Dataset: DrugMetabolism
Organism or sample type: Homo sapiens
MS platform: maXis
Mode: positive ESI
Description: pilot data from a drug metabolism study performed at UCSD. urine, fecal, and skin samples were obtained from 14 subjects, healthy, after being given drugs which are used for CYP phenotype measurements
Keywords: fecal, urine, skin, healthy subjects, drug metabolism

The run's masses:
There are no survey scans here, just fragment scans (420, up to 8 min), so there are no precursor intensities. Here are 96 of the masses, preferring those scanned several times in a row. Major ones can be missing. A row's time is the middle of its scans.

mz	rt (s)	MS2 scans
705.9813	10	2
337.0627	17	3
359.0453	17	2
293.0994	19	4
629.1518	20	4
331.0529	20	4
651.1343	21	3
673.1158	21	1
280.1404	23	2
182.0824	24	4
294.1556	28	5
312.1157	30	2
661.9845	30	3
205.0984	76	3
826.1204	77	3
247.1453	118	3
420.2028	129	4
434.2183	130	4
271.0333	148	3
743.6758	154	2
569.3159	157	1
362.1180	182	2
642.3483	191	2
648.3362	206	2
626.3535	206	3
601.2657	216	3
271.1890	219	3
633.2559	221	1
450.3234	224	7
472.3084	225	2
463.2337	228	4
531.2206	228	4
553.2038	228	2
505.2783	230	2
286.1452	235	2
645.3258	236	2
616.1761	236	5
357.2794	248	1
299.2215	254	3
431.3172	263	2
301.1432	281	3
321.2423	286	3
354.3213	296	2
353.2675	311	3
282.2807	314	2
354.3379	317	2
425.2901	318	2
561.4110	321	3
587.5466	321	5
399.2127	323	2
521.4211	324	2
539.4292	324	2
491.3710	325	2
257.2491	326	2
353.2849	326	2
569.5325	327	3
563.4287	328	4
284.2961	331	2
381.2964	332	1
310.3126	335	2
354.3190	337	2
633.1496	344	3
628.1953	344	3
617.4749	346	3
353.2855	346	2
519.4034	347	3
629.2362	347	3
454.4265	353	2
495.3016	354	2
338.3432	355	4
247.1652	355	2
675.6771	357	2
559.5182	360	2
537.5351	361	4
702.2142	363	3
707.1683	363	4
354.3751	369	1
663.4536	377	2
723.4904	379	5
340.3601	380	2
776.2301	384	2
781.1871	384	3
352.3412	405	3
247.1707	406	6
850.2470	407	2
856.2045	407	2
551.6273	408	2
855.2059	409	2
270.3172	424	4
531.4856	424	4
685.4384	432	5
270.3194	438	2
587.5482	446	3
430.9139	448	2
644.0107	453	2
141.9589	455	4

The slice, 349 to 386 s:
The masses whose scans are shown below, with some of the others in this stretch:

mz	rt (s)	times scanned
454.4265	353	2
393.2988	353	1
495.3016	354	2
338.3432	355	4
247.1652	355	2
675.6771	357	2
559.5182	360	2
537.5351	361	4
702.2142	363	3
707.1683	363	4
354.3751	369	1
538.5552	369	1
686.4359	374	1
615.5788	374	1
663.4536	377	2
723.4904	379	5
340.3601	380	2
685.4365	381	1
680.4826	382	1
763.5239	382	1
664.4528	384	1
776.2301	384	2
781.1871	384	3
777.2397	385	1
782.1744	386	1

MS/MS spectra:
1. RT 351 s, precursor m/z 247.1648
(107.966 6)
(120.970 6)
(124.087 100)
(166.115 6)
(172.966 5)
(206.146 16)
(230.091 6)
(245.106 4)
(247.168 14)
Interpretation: Best ion formula, uncertain: C12H19N6+. This scan alone may not settle the call.

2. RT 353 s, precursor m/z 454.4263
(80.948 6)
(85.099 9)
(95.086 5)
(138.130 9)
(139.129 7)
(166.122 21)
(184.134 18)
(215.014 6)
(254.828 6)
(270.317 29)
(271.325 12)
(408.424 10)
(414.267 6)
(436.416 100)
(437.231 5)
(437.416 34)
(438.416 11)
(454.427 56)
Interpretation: Neutral losses: H2O to 436.416. The ion is C28H56NO3+. This scan alone may not settle the call.

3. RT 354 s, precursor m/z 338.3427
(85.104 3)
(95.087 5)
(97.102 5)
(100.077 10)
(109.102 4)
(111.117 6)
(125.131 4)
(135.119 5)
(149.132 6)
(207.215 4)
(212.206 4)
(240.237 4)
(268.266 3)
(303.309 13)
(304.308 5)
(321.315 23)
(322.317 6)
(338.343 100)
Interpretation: Neutral losses: NH3 to 321.315. Fragment formulas: 321.315 C22H41O+, 149.132 C11H17+. Probably FA 22:1 amide, C22H43NO, as [M+H]+.

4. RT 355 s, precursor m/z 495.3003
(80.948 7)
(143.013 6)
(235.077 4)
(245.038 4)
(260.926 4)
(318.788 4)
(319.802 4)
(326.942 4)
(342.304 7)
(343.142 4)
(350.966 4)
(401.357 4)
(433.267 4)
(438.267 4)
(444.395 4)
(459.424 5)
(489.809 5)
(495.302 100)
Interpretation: The ion is C29H45NaO3P+. Another ion of the same compound would help confirm this.

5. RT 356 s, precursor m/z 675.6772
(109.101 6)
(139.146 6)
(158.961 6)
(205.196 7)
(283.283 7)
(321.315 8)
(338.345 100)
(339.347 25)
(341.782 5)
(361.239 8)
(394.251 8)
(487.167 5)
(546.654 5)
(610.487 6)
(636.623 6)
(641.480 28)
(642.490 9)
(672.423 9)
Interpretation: Appears at about the same time as scan 3, and together they fit one molecule, C22H43NO, as [M+H]+ there and [2M+H]+ here. That would make the ion C44H87N2O2+.

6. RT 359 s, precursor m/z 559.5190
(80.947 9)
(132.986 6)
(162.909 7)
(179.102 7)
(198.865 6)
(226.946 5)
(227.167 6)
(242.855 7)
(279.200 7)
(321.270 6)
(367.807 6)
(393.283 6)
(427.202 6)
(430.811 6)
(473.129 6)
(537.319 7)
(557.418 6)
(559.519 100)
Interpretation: Best ion formula, uncertain: C34H68N2NaO2+. Another ion of the same compound would help confirm this.

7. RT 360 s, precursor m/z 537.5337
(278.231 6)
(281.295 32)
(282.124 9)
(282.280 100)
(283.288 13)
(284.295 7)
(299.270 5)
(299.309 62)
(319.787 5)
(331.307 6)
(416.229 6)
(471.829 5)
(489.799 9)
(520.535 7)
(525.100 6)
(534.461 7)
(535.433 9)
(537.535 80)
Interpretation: [M+H]+ of C34H68N2O2; a weak lead is N-[2-(hexadecanoylamino)ethyl]hexadecanamide, CCCCCCCCCCCCCCCC(=O)NCCNC(=O)CCCCCCCCCCCCCCC or something close to it. Class: Fatty Acyls. This scan alone may not settle the call.

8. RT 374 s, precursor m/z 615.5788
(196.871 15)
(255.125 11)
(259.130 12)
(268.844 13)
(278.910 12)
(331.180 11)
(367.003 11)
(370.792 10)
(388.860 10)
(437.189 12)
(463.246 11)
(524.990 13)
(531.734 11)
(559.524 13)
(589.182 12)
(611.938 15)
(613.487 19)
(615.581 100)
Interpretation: Best ion formula, uncertain: C38H76N2NaO2+. Another ion of the same compound would help confirm this. Some main peaks are unassigned, so the spectrum may be mixed.

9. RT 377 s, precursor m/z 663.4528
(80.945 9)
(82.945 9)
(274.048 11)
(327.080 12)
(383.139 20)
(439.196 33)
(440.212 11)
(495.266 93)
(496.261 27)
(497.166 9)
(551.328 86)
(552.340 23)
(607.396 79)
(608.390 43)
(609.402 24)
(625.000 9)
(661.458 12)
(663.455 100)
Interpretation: Assigned ions: 551.328 C34H48O4P+, 495.266 C30H40O4P+, 383.139 C22H24O4P+. [M+H]+ of C42H63O4P; best candidate, uncertain: Tris(2,4-di-tert-butylphenyl)phosphate, CC(C)(C)c1ccc(OP(=O)(Oc2ccc(C(C)(C)C)cc2C(C)(C)C)Oc2ccc(C(C)(C)C)cc2C(C)(C)C)c(C(C)(C)C)c1.
Structure candidates for C42H63O4P [M+H]+, most likely first:
- Tris(2,4-di-tert-butylphenyl)phosphate, CC(C)(C)c1ccc(OP(=O)(Oc2ccc(C(C)(C)C)cc2C(C)(C)C)Oc2ccc(C(C)(C)C)cc2C(C)(C)C)c(C(C)(C)C)c1 (0.63)
- tris(2,6-ditert-butylphenyl) phosphate, CC(C)(C)c1cccc(C(C)(C)C)c1OP(=O)(Oc1c(C(C)(C)C)cccc1C(C)(C)C)Oc1c(C(C)(C)C)cccc1C(C)(C)C (0.07)
- tris(2,5-ditert-butylphenyl) phosphate, CC(C)(C)c1ccc(C(C)(C)C)c(OP(=O)(Oc2cc(C(C)(C)C)ccc2C(C)(C)C)Oc2cc(C(C)(C)C)ccc2C(C)(C)C)c1 (0.04)
- tris(2,3-ditert-butylphenyl) phosphate, CC(C)(C)c1cccc(OP(=O)(Oc2cccc(C(C)(C)C)c2C(C)(C)C)Oc2cccc(C(C)(C)C)c2C(C)(C)C)c1C(C)(C)C (0.03)
- something else (0.23)

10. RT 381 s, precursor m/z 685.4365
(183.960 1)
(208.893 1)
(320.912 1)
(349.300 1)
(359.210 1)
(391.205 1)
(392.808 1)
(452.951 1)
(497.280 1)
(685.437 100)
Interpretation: Comes out with scan 9, and together they fit one molecule, C42H63O4P, as [M+H]+ there and [M+Na]+ here. The ion is then C42H63NaO4P+.

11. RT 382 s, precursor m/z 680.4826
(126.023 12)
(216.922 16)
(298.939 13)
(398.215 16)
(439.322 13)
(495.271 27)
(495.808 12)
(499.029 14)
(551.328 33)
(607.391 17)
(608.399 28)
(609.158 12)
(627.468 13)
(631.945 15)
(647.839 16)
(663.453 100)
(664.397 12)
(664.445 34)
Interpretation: Comes out with scan 9, and together they fit one molecule, C42H63O4P, as [M+H]+ there and [M+NH4]+ here. The ion is then C42H67NO4P+.

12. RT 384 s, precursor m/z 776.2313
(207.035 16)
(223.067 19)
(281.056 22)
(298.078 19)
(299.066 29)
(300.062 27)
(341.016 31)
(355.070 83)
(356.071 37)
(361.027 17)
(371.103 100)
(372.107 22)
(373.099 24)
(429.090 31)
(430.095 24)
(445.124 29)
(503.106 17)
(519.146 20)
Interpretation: Reads as siloxane background ion.

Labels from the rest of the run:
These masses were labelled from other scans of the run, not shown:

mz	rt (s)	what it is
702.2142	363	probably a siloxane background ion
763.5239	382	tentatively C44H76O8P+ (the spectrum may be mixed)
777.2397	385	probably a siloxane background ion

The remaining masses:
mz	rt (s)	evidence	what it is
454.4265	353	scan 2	probably C28H56NO3+
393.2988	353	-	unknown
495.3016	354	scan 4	probably C29H45NaO3P+
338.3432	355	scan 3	likely FA 22:1 amide, C22H43NO [M+H]+, usually a lab contaminant
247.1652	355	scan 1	tentatively C12H19N6+
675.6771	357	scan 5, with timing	probably [2M+H]+ of the molecule that gives 338.3432 (likely FA 22:1 amide), usually a lab contaminant
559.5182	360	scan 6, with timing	probably [M+Na]+ of the molecule that gives 537.5351 (tentatively N-[2-(hexadecanoylamino)ethyl]hexadecanamide or an isomer), usually a lab contaminant
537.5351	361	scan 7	tentatively N-[2-(hexadecanoylamino)ethyl]hexadecanamide or an isomer, C34H68N2O2 [M+H]+, usually a lab contaminant
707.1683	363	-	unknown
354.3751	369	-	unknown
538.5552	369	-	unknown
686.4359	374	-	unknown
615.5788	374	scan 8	tentatively C38H76N2NaO2+ (the spectrum may be mixed)
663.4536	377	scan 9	tentatively Tris(2,4-di-tert-butylphenyl)phosphate, C42H63O4P [M+H]+, usually a lab contaminant
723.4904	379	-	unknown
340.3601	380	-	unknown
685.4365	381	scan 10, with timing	probably [M+Na]+ of the molecule that gives 663.4536 (tentatively Tris(2,4-di-tert-butylphenyl)phosphate), usually a lab contaminant
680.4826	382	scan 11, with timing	probably [M+NH4]+ of the molecule that gives 663.4536 (tentatively Tris(2,4-di-tert-butylphenyl)phosphate), usually a lab contaminant
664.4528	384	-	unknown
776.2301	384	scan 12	probably a siloxane background ion
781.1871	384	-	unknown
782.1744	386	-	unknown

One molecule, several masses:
- At 355 s, 2 masses probably come from one molecule, likely FA 22:1 amide (C22H43NO), usually a lab contaminant: 338.3432 [M+H]+ and 675.6771 [2M+H]+.
- At 361 s, 2 masses probably come from one molecule, tentatively N-[2-(hexadecanoylamino)ethyl]hexadecanamide or an isomer (C34H68N2O2), usually a lab contaminant: 537.5351 [M+H]+ and 559.5182 [M+Na]+.
- At 377 s, 3 masses probably come from one molecule, tentatively Tris(2,4-di-tert-butylphenyl)phosphate (C42H63O4P), usually a lab contaminant: 663.4536 [M+H]+, 685.4365 [M+Na]+ and 680.4826 [M+NH4]+.